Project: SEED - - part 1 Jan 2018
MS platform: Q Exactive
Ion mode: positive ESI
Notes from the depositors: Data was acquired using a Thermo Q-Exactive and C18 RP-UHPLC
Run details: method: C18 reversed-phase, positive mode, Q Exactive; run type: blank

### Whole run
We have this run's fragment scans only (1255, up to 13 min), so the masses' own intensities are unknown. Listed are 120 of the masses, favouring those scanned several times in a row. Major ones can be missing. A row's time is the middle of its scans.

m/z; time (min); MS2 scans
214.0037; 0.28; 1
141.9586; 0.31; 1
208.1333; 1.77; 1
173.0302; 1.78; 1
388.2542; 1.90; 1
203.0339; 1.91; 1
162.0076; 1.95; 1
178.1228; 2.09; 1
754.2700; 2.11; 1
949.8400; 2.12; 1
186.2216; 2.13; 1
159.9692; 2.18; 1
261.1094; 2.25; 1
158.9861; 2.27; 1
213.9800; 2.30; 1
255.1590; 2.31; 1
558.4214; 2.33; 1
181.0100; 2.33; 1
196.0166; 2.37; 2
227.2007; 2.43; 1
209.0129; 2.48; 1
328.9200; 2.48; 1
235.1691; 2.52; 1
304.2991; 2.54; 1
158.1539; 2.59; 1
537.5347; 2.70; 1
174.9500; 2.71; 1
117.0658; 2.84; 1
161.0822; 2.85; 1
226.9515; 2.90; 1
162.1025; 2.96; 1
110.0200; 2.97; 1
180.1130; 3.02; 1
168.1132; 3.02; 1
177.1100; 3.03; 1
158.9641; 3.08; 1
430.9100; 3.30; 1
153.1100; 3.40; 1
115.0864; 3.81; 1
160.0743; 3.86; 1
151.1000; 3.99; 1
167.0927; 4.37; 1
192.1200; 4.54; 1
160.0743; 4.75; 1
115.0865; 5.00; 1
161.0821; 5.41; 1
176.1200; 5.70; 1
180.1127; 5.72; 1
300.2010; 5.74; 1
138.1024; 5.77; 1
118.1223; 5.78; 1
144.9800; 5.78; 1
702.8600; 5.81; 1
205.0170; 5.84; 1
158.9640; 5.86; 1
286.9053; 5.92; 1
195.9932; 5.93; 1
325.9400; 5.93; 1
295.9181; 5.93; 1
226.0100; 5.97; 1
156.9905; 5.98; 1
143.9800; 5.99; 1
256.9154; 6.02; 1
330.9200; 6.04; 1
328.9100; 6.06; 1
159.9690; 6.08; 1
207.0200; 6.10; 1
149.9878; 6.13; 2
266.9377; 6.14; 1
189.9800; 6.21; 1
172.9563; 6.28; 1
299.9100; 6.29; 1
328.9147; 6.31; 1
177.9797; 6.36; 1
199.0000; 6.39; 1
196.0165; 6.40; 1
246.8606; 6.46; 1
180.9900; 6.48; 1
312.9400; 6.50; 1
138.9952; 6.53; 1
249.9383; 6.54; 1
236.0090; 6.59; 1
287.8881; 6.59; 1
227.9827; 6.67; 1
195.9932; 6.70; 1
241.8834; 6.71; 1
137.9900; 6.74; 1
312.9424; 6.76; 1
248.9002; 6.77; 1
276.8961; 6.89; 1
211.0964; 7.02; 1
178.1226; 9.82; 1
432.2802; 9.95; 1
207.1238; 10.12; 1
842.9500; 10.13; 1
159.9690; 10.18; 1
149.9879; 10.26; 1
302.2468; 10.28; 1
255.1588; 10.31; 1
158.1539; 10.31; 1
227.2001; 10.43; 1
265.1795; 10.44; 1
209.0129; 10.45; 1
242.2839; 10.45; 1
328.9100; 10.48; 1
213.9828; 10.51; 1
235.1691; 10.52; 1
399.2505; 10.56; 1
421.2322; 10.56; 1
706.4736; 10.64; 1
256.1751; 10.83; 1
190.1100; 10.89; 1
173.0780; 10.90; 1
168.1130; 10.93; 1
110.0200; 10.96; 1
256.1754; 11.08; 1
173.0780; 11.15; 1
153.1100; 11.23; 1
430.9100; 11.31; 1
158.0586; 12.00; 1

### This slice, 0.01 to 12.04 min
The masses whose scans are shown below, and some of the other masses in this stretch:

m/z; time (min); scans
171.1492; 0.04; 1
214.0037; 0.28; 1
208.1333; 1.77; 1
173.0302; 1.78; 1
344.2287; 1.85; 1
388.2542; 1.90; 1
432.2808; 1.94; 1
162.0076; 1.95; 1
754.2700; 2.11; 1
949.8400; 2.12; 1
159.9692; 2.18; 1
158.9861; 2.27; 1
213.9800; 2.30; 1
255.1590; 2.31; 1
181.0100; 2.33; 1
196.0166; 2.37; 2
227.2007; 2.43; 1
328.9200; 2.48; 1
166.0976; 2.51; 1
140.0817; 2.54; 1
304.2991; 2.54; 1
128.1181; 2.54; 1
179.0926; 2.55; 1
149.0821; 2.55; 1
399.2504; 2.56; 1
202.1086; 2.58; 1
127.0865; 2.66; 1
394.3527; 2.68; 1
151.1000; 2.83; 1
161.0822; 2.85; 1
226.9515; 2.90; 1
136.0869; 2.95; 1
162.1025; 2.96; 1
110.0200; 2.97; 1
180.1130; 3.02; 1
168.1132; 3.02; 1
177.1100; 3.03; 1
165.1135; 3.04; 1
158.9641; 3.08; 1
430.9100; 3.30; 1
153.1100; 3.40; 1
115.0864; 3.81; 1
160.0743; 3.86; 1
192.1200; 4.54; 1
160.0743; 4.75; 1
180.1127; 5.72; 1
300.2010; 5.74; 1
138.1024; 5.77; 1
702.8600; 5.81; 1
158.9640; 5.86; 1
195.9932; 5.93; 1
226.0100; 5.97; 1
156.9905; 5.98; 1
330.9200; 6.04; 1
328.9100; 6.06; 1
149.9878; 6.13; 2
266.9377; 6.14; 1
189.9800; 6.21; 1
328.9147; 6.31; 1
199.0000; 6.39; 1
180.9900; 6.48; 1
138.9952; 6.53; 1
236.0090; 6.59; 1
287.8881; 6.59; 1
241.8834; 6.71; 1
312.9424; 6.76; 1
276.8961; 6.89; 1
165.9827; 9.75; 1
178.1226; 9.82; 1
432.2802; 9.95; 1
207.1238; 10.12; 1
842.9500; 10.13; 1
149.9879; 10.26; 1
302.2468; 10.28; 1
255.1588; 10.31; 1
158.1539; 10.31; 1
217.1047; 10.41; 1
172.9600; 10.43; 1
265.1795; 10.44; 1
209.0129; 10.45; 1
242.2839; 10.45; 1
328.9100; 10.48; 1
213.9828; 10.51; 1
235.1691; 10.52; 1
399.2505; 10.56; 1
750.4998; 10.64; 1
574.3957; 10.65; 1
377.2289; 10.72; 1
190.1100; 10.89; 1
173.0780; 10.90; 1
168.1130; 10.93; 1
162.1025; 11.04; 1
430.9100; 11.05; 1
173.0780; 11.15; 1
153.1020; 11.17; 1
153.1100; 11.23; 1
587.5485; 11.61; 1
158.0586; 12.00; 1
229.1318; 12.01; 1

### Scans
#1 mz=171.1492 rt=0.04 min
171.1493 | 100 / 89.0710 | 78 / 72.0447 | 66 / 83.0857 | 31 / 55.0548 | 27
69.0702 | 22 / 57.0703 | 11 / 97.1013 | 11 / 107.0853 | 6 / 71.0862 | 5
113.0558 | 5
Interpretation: Likely formula C9H18N2O ([M+H]+, ion C9H19N2O+). Estimated probability 0.91.
Peak assignments: 55.0548 C4H7+; 57.0703 C4H9+; 69.0702 C5H9+; 71.0862 C5H11+; 72.0447 C3H6NO+ loss of C6H13N; 83.0857 C6H11+ loss of C3H8N2O; 89.0710 C3H9N2O+ loss of C6H10; 97.1013 C7H13+ loss of C2H6N2O; 107.0853 C8H11+; 171.1493 precursor
Candidates for C9H18N2O [M+H]+, with the chance of each: 3-Cyclohexyl-1,1-dimethylurea, CN(C)C(=O)NC1CCCCC1, p=0.49; none of these, p=0.51

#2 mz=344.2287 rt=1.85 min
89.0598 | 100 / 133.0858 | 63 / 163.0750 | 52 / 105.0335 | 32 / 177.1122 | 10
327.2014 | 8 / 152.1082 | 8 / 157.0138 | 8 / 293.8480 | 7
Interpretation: heptaethylene glycol, OCCOCCOCCOCCOCCOCCOCCO or a close isomer (C14H30O8, [M+NH4]+). Estimated probability 0.96. Likely class: Organooxygen compounds.
Peak assignments: 89.0598 C4H9O2+; 105.0335 C7H5O+; 133.0858 C6H13O3+; 152.1082 C9H14NO+; 163.0750 C10H11O2+; 177.1122 C8H17O4+; 327.2014 C14H31O8+ loss of NH3
Candidates for C14H30O8 [M+NH4]+, with the chance of each: heptaethylene glycol, OCCOCCOCCOCCOCCOCCOCCO, p=0.43; none of these, p=0.57

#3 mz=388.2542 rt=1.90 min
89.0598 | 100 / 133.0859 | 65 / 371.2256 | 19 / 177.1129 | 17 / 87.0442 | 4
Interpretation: Octaethylene glycol, OCCOCCOCCOCCOCCOCCOCCOCCO or a close isomer (C16H34O9, [M+NH4]+). Estimated probability 0.93. Likely class: Organooxygen compounds.
Peak assignments: 87.0442 C4H7O2+; 89.0598 C4H9O2+; 133.0859 C6H13O3+; 177.1129 C8H17O4+; 371.2256 C16H35O9+ loss of NH3
Candidates for C16H34O9 [M+NH4]+, with the chance of each: Octaethylene glycol, OCCOCCOCCOCCOCCOCCOCCOCCO, p=0.45; none of these, p=0.55

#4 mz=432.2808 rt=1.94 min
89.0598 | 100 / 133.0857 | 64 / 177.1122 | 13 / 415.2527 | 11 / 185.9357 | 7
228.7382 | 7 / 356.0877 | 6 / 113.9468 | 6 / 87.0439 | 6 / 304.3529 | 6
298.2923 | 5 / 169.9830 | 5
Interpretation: Nonaethylene glycol, OCCOCCOCCOCCOCCOCCOCCOCCOCCO or a close isomer (C18H38O10, [M+NH4]+). Estimated probability 0.92. Likely class: Organooxygen compounds.
Peak assignments: 87.0439 C4H7O2+; 89.0598 C4H9O2+; 133.0857 C6H13O3+; 177.1122 C8H17O4+; 415.2527 C18H39O10+ loss of NH3
Candidates for C18H38O10 [M+NH4]+, with the chance of each: Nonaethylene glycol, OCCOCCOCCOCCOCCOCCOCCOCCOCCO, p=0.43; none of these, p=0.57

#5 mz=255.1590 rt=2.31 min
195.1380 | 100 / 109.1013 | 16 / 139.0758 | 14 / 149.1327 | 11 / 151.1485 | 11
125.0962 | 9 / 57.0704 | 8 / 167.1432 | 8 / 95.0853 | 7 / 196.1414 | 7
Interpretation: Composition C14H23O4+; not identified further. Estimated probability 0.99.
Peak assignments: 57.0704 C4H9+; 95.0853 C7H11+; 109.1013 C8H13+; 125.0962 C8H13O+; 139.0758 C8H11O2+; 149.1327 C11H17+; 151.1485 C11H19+; 167.1432 C11H19O+ loss of C3H4O3; 195.1380 C12H19O2+ loss of C2H4O2

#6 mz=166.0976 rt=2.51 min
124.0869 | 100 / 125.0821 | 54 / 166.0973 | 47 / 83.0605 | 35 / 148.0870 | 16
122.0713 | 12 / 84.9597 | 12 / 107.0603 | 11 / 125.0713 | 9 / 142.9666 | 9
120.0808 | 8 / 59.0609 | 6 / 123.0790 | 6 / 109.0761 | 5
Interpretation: Likely formula C8H11N3O ([M+H]+, ion C8H12N3O+). Estimated probability 0.88.
Peak assignments: 59.0609 C2H7N2+; 83.0605 C4H7N2+ loss of C4H5NO; 107.0603 C6H7N2+ loss of C2H5NO; 109.0761 C6H9N2+ loss of C2H3NO; 122.0713 C6H8N3+ loss of C2H4O; 124.0869 C6H10N3+ loss of C2H2O; 125.0713 C6H9N2O+ loss of C2H3N; 148.0870 C8H10N3+ loss of H2O; 166.0973 precursor
Candidates for C8H11N3O [M+H]+, with the chance of each: N-(2,5-dimethylpyrimidin-4-yl)acetamide, CC(=O)Nc1nc(C)ncc1C (in silico), p=0.09; CC(=O)Nc1cnc(C)nc1C (in silico), p=0.04; CC(=O)Nc1nc(C)cnc1C (in silico), p=0.04; none of these, p=0.83

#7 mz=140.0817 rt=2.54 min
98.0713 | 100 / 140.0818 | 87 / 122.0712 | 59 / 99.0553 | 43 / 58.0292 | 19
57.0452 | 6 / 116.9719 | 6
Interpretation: Composition C6H10N3O+; not identified further. Estimated probability 1.00. Likely class: Organonitrogen compounds.
Peak assignments: 57.0452 C2H5N2+ loss of C4H5NO; 58.0292 C2H4NO+ loss of C4H6N2; 98.0713 C4H8N3+ loss of C2H2O; 99.0553 C4H7N2O+ loss of C2H3N; 122.0712 C6H8N3+ loss of H2O; 140.0818 precursor

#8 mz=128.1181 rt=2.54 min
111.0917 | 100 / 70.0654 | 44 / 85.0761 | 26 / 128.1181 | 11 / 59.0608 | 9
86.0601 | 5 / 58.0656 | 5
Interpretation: Likely formula C6H13N3 ([M+H]+, ion C6H14N3+). Estimated probability 0.90.
Peak assignments: 58.0656 C3H8N+ loss of C3H6N2; 59.0608 C2H7N2+ loss of C4H7N; 70.0654 C4H8N+ loss of C2H6N2; 85.0761 C4H9N2+ loss of C2H5N; 111.0917 C6H11N2+ loss of NH3; 128.1181 precursor
Candidates for C6H13N3 [M+H]+, with the chance of each: 2-(2-methyl-4,5-dihydroimidazol-1-yl)ethanamine, CC1=NCCN1CCN, p=0.12; (2-methyl-1,4,5,6-tetrahydropyrimidin-6-yl)methanamine, CC1=NCCC(CN)N1, p=0.06; 2,6-dimethyl-1,4,5,6-tetrahydropyrimidin-4-amine, CC1=NC(N)CC(C)N1, p=0.04; none of these, p=0.78

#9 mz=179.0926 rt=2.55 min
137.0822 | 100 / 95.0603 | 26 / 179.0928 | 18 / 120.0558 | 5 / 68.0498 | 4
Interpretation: Likely formula C8H10N4O ([M+H]+, ion C8H11N4O+). Estimated probability 0.91.
Peak assignments: 68.0498 C4H6N+; 95.0603 C5H7N2+ loss of C3H4N2O; 120.0558 C6H6N3+ loss of C2H5NO; 137.0822 C6H9N4+ loss of C2H2O; 179.0928 precursor

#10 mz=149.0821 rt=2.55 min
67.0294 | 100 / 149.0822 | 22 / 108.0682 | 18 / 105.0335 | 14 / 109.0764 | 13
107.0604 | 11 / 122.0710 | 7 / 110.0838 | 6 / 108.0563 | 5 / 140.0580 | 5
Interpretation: Composition C7H9N4+; not identified further. Estimated probability 1.00.
Peak assignments: 67.0294 C3H3N2+ loss of C4H6N2; 107.0604 C6H7N2+ loss of CH2N2; 108.0563 C5H6N3+ loss of C2H3N; 109.0764 C6H9N2+ loss of CN2; 122.0710 C6H8N3+ loss of HCN; 149.0822 precursor

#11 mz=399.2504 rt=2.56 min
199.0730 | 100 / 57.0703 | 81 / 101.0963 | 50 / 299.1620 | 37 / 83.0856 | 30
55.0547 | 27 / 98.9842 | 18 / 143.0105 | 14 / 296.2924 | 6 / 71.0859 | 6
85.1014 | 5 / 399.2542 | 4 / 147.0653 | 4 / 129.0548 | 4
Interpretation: Tri(butoxyethyl)phosphate, CCCCOCCOP(=O)(OCCOCCCC)OCCOCCCC or a close isomer (C18H39O7P, [M+H]+). Estimated probability 0.96. Likely class: Organic phosphoric acids and derivatives.
Peak assignments: 55.0547 C4H7+; 57.0703 C4H9+; 71.0859 C5H11+; 83.0856 C6H11+; 85.1014 C6H13+; 98.9842 H4O4P+; 101.0963 C6H13O+; 129.0548 C6H9O3+; 143.0105 C2H8O5P+; 147.0653 C6H11O4+; 199.0730 C6H16O5P+; 299.1620 C12H28O6P+; 399.2542 precursor
Candidates for C18H39O7P [M+H]+, with the chance of each: Tri(butoxyethyl)phosphate, CCCCOCCOP(=O)(OCCOCCCC)OCCOCCCC, p=0.48; none of these, p=0.52

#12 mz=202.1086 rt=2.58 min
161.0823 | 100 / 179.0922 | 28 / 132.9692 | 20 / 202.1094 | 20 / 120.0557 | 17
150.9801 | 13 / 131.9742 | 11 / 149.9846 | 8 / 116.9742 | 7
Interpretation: Composition C10H12N5+; not identified further. Estimated probability 1.00.
Peak assignments: 120.0557 C6H6N3+ loss of C4H6N2; 161.0823 C8H9N4+ loss of C2H3N; 202.1094 precursor

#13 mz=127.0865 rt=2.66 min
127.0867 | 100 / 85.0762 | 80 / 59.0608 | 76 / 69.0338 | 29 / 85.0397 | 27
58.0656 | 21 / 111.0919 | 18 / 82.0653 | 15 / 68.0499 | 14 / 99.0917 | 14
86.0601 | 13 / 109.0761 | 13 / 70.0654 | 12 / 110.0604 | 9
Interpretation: Likely formula C6H10N2O ([M+H]+, ion C6H11N2O+). Estimated probability 0.90.
Peak assignments: 58.0656 C3H8N+ loss of C3H3NO; 59.0608 C2H7N2+ loss of C4H4O; 68.0499 C4H6N+ loss of C2H5NO; 69.0338 C4H5O+ loss of C2H6N2; 70.0654 C4H8N+ loss of C2H3NO; 82.0653 C5H8N+ loss of CH3NO; 85.0397 C3H5N2O+ loss of C3H6; 85.0762 C4H9N2+ loss of C2H2O; 86.0601 C4H8NO+ loss of C2H3N; 99.0917 C5H11N2+ loss of CO; 109.0761 C6H9N2+ loss of H2O; 110.0604 C6H8NO+ loss of NH3; 127.0867 precursor
Candidates for C6H10N2O [M+H]+, with the chance of each: 2,4-dimethyl-4,5-dihydro-1H-pyrimidin-6-one, CC1=NC(C)CC(=O)N1, p=0.26; 2-methyl-1,4,5,6-tetrahydro-1,3-diazepin-7-one, CC1=NCCCC(=O)N1, p=0.06; none of these, p=0.68

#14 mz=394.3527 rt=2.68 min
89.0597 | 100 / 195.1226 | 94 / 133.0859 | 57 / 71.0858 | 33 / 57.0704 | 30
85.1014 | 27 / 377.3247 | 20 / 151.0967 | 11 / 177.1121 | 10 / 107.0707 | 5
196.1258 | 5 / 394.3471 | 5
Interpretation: Likely formula C21H44O5 ([M+NH4]+, ion C21H48NO5+). Estimated probability 0.99. Likely class: Organooxygen compounds.
Peak assignments: 57.0704 C4H9+; 71.0858 C5H11+; 85.1014 C6H13+; 107.0707 C4H11O3+; 151.0967 C6H15O4+; 195.1226 C8H19O5+; 377.3247 C21H45O5+ loss of NH3

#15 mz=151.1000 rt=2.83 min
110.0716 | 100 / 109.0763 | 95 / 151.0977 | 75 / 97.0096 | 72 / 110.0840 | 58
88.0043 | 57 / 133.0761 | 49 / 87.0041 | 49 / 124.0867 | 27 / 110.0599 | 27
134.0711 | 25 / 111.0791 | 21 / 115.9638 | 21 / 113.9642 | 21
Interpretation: Composition C7H11N4+; not identified further. Estimated probability 0.90.
Peak assignments: 109.0763 C6H9N2+ loss of CH2N2; 110.0716 C5H8N3+ loss of C2H3N; 124.0867 C6H10N3+ loss of HCN; 134.0711 C7H8N3+ loss of NH3; 151.0977 precursor

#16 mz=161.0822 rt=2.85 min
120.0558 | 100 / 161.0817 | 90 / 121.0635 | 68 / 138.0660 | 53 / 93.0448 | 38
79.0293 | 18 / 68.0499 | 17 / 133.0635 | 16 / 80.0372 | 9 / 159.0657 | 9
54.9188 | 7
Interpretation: Composition C8H9N4+; not identified further. Estimated probability 1.00.
Peak assignments: 68.0499 C4H6N+ loss of C4H3N3; 79.0293 C4H3N2+ loss of C4H6N2; 93.0448 C5H5N2+ loss of C3H4N2; 120.0558 C6H6N3+ loss of C2H3N; 161.0817 precursor

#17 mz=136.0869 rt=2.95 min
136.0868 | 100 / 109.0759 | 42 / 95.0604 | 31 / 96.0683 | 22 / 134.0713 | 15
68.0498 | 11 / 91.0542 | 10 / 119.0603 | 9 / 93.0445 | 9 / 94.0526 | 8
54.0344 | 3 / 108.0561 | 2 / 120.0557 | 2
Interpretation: Composition C7H10N3+; not identified further. Estimated probability 1.00.
Peak assignments: 54.0344 C3H4N+ loss of C4H6N2; 68.0498 C4H6N+ loss of C3H4N2; 93.0445 C5H5N2+ loss of C2H5N; 95.0604 C5H7N2+ loss of C2H3N; 108.0561 C5H6N3+ loss of C2H4; 109.0759 C6H9N2+ loss of HCN; 119.0603 C7H7N2+ loss of NH3; 120.0557 C6H6N3+ loss of CH4; 136.0868 precursor

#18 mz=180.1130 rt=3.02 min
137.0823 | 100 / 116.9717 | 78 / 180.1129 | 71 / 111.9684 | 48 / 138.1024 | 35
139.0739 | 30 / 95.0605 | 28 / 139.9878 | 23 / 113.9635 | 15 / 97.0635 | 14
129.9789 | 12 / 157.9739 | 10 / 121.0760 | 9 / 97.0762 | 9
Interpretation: Composition C9H14N3O+; not identified further. Another ion of the same compound would help confirm this. Estimated probability 0.93.
Peak assignments: 95.0605 C5H7N2+ loss of C4H7NO; 97.0762 C5H9N2+ loss of C4H5NO; 121.0760 C7H9N2+ loss of C2H5NO; 138.1024 C7H12N3+ loss of C2H2O; 180.1129 precursor

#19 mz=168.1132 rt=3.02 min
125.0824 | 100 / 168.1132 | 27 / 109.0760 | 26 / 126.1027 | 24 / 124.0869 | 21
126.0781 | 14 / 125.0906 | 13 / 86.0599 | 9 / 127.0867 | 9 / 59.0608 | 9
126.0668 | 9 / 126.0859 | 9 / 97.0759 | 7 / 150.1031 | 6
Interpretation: Composition C8H14N3O+; not identified further. Estimated probability 0.96.
Peak assignments: 59.0608 C2H7N2+; 86.0599 C4H8NO+ loss of C4H6N2; 97.0759 C5H9N2+ loss of C3H5NO; 109.0760 C6H9N2+ loss of C2H5NO; 124.0869 C6H10N3+ loss of C2H4O; 126.0668 C5H8N3O+ loss of C3H6; 126.1027 C6H12N3+ loss of C2H2O; 127.0867 C6H11N2O+ loss of C2H3N; 150.1031 C8H12N3+ loss of H2O; 168.1132 precursor

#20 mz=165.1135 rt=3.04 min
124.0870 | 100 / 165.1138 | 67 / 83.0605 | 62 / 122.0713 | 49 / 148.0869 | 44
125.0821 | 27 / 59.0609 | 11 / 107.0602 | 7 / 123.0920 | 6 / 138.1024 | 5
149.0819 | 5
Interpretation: Composition C8H13N4+; not identified further. Estimated probability 1.00.
Peak assignments: 59.0609 C2H7N2+; 83.0605 C4H7N2+ loss of C4H6N2; 107.0602 C6H7N2+ loss of C2H6N2; 122.0713 C6H8N3+ loss of C2H5N; 123.0920 C7H11N2+ loss of CH2N2; 124.0870 C6H10N3+ loss of C2H3N; 125.0821 C5H9N4+ loss of C3H4; 138.1024 C7H12N3+ loss of HCN; 148.0869 C8H10N3+ loss of NH3; 149.0819 C7H9N4+ loss of CH4; 165.1138 precursor

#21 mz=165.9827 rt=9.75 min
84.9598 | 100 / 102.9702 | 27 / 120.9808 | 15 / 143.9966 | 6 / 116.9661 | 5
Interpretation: Reads as inorganic or metal-containing ion. Estimated probability 0.80.

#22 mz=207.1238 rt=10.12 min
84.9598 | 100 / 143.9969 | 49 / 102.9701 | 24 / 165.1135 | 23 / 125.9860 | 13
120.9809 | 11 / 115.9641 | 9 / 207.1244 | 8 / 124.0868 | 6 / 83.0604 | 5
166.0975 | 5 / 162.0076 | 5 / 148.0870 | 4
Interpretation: Tentative composition C10H15N4O+. The call may need more than this one scan. Some main peaks are unassigned, so the spectrum may be mixed.

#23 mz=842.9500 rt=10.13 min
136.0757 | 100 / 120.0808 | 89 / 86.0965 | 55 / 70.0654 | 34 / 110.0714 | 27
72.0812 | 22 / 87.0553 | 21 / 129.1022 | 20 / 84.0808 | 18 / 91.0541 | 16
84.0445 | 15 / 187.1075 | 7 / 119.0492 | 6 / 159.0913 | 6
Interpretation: Low-mass fragments fit 87.0553 C3H7N2O+, 86.0965 C5H12N+, 84.0808 C5H10N+, 72.0812 C4H10N+, 70.0654 C4H8N+. No confident formula. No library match.

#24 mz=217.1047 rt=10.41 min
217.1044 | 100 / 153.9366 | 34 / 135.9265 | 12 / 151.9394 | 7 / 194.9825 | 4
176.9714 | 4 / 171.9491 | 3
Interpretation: Reads as inorganic or metal-containing ion. Estimated probability 0.80.

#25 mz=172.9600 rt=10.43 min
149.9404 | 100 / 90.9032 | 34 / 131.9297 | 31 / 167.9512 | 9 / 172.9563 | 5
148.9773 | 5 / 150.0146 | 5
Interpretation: Reads as inorganic or metal-containing ion. Estimated probability 0.80.

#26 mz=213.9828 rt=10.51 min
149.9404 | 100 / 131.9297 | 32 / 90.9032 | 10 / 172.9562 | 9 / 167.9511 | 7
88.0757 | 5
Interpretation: Reads as inorganic or metal-containing ion. Estimated probability 0.80.

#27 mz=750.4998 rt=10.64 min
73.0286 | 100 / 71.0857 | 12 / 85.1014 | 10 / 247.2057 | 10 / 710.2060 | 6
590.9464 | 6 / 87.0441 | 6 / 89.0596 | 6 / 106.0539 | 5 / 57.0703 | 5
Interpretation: Likely formula C38H68O13 ([M+NH4]+, ion C38H72NO13+). Estimated probability 0.84. Likely class: Phenol ethers.
Peak assignments: 57.0703 C4H9+; 71.0857 C5H11+; 73.0286 C3H5O2+; 85.1014 C6H13+; 87.0441 C4H7O2+; 89.0596 C4H9O2+; 247.2057 C17H27O+
Candidates for C38H68O13 [M+NH4]+, with the chance of each: CCCCCCCCCc1ccc(OCCOCCOCCOCCOCCOCCOCCOCCOCCOCCOCCC(=O)O)cc1, p=0.13; CCCCCCCCCc1ccc(OCCOCCOCCOCCOCCOCCOCCOCCOCCOCCOCC(=O)OC)cc1, p=0.10; CCCCCCCCCc1ccc(OCCOCCOCCOCCOCCOCCOCCOCCOCCOCCOCCOC=O)cc1 (in silico), p=0.10; none of these, p=0.67

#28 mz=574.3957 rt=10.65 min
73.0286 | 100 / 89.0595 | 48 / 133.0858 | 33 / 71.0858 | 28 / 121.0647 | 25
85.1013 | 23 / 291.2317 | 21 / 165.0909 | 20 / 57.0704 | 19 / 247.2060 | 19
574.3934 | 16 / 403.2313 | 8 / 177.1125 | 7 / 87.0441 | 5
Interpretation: Tentatively CCCCCCCCCc1ccc(OCCOCCOCCOCCOCCOCCOCCC(=O)O)cc1 or a related isomer (C30H52O9, [M+NH4]+). Estimated probability 0.52.
Peak assignments: 57.0704 C4H9+; 71.0858 C5H11+; 73.0286 C3H5O2+; 85.1013 C6H13+; 87.0441 C4H7O2+; 89.0595 C4H9O2+; 121.0647 C8H9O+; 133.0858 C6H13O3+; 165.0909 C10H13O2+; 177.1125 C8H17O4+; 247.2060 C17H27O+; 291.2317 C19H31O2+; 403.2313 C20H35O8+; 574.3934 precursor
Candidates for C30H52O9 [M+NH4]+, with the chance of each: CCCCCCCCCc1ccc(OCCOCCOCCOCCOCCOCCOCCC(=O)O)cc1, p=0.21; CCCCCCCCCc1ccc(OCCOCCOCCOCCOCCOCCOCCOC=O)cc1 (in silico), p=0.05; none of these, p=0.74

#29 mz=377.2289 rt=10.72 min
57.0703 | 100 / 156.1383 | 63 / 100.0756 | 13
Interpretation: Low-mass fragments fit 57.0703 C4H9+. Ranked ion formulas (unconfirmed): C17H33N2O7+ 0.14. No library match.

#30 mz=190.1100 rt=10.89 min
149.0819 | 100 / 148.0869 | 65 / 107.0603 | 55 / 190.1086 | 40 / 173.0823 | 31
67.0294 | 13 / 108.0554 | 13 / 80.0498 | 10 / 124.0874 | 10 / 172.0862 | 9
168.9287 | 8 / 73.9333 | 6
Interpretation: Losses from the precursor: NH3 to 173.0823. Ranked ion formulas (unconfirmed): C9H12N5+ 0.71. If C9H12N5+: assigned product ions: 173.0823 C9H9N4+, 149.0819 C7H9N4+, 148.0869 C8H10N3+, 124.0874 C6H10N3+, 108.0554 C5H6N3+, 107.0603 C6H7N2+, 80.0498 C5H6N+, 67.0294 C3H3N2+. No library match.

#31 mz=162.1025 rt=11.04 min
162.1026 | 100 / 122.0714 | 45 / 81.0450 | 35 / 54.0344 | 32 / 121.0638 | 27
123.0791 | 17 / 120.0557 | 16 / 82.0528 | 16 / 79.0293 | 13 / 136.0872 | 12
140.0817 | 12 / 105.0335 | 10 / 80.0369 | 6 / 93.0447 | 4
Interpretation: Likely formula C9H11N3 ([M+H]+, ion C9H12N3+). Estimated probability 0.70.
Peak assignments: 54.0344 C3H4N+; 79.0293 C4H3N2+ loss of C5H9N; 81.0450 C4H5N2+ loss of C5H7N; 93.0447 C5H5N2+ loss of C4H7N; 120.0557 C6H6N3+ loss of C3H6; 122.0714 C6H8N3+ loss of C3H4; 136.0872 C7H10N3+ loss of C2H2; 162.1026 precursor

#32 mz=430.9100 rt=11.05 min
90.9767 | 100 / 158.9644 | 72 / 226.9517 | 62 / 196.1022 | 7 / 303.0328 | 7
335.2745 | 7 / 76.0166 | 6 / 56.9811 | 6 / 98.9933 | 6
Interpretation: Reads as salt cluster ion. Estimated probability 0.80.

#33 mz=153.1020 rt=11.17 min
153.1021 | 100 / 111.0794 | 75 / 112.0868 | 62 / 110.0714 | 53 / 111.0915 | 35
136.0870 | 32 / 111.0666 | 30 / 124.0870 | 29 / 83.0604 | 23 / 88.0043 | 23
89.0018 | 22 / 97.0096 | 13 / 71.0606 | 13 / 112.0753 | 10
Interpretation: Losses from the precursor: C2H2O to 111.0915. Ranked ion formulas (unconfirmed): C8H13N2O+ 0.84. If C8H13N2O+: fragments: 112.0753 C6H10NO+, 111.0915 C6H11N2+, 111.0794 C7H11O+, 83.0604 C4H7N2+, 71.0606 C3H7N2+. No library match.

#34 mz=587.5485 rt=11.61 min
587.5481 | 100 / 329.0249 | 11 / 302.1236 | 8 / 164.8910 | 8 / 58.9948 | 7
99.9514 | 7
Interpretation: Composition C36H72N2NaO2+; not identified further. Another ion of the same compound would help confirm this.

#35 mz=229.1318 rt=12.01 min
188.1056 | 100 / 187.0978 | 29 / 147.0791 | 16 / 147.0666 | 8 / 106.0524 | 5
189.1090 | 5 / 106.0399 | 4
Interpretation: Ranked ion formulas (unconfirmed): C14H17N2O+ 0.68. Top candidate: [M+H]+ of C14H16N2O. If C14H17N2O+: fragment formulas: 188.1056 C12H14NO+, 147.0791 C10H11O+. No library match.

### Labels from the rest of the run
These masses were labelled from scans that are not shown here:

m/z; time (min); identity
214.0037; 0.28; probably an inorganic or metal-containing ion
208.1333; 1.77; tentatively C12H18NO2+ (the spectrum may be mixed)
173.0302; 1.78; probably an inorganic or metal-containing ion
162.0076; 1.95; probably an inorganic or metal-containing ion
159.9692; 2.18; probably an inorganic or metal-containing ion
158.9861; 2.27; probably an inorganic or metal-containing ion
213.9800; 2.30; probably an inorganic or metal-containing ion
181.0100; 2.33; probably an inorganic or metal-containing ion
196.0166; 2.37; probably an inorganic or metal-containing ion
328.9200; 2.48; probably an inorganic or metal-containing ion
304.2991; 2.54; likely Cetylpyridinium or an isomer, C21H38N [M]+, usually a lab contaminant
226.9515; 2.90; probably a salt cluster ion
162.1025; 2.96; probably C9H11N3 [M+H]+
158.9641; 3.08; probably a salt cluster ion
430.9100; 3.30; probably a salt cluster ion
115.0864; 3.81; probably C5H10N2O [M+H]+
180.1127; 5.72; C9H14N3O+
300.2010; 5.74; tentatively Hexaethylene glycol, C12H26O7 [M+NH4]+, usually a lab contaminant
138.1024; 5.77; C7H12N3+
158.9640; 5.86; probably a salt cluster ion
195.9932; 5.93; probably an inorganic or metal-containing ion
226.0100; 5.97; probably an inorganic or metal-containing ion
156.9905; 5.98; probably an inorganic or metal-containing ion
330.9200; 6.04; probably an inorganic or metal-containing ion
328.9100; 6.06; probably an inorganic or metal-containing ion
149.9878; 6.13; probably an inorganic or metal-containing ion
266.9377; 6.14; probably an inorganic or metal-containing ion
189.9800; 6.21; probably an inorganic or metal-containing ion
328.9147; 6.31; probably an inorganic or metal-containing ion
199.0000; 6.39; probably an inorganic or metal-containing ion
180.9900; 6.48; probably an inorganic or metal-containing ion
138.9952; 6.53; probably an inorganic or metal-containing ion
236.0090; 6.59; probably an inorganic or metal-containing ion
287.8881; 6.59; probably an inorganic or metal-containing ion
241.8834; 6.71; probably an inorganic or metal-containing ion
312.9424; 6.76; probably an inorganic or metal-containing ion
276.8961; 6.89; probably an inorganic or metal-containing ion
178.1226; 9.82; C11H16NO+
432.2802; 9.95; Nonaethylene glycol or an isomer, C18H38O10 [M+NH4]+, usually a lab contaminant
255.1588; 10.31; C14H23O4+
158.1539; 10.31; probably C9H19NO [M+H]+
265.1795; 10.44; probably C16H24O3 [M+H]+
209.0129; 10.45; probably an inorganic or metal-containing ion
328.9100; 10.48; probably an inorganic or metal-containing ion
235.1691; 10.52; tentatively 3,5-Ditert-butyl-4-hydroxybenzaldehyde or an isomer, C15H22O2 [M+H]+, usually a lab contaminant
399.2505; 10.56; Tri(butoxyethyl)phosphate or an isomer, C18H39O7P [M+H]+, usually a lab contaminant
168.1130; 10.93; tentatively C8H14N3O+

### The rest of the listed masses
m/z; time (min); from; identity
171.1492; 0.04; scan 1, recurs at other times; probably C9H18N2O [M+H]+ (perhaps background, or a peak's tail)
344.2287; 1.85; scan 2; heptaethylene glycol or an isomer, C14H30O8 [M+NH4]+, usually a lab contaminant
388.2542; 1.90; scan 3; Octaethylene glycol or an isomer, C16H34O9 [M+NH4]+, usually a lab contaminant
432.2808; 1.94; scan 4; Nonaethylene glycol or an isomer, C18H38O10 [M+NH4]+, usually a lab contaminant
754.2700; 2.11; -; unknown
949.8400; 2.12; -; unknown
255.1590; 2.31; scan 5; C14H23O4+
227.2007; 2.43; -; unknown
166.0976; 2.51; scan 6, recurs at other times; probably C8H11N3O [M+H]+ (perhaps background, or a peak's tail)
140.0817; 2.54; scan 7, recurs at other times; C6H10N3O+ (perhaps background, or a peak's tail)
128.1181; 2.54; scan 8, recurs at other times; probably C6H13N3 [M+H]+ (perhaps background, or a peak's tail)
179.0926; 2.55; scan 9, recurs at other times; probably C8H10N4O [M+H]+ (perhaps background, or a peak's tail)
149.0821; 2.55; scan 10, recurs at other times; C7H9N4+ (perhaps background, or a peak's tail)
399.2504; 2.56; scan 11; Tri(butoxyethyl)phosphate or an isomer, C18H39O7P [M+H]+, usually a lab contaminant
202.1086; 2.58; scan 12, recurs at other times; C10H12N5+ (perhaps background, or a peak's tail)
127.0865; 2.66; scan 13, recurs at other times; probably C6H10N2O [M+H]+ (perhaps background, or a peak's tail)
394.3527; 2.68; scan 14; probably C21H44O5 [M+NH4]+
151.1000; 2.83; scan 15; C7H11N4+
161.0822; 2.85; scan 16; C8H9N4+
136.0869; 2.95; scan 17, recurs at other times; C7H10N3+ (perhaps background, or a peak's tail)
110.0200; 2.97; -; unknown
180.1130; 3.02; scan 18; probably C9H14N3O+
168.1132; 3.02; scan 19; C8H14N3O+
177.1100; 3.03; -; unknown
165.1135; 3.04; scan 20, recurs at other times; C8H13N4+ (perhaps background, or a peak's tail)
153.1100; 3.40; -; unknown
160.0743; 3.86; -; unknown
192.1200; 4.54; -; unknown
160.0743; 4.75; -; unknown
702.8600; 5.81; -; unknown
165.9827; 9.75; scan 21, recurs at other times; probably an inorganic or metal-containing ion (perhaps background, or a peak's tail)
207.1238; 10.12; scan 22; tentatively C10H15N4O+ (the spectrum may be mixed)
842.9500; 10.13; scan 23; unknown
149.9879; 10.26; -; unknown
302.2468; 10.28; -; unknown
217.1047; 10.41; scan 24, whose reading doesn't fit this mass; unknown
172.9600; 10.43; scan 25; probably an inorganic or metal-containing ion
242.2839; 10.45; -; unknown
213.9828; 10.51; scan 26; probably an inorganic or metal-containing ion
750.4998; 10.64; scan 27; probably C38H68O13 [M+NH4]+
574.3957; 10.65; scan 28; tentatively CCCCCCCCCc1ccc(OCCOCCOCCOCCOCCOCCOCCC(=O)O)cc1 or an isomer, C30H52O9 [M+NH4]+, usually a lab contaminant
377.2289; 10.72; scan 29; unknown
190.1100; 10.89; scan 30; unknown
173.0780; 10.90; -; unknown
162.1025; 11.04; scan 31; probably C9H11N3 [M+H]+
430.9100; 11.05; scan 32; probably a salt cluster ion
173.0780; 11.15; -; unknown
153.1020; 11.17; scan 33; unknown
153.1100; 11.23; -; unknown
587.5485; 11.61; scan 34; probably C36H72N2NaO2+
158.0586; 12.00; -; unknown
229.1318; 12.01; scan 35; unknown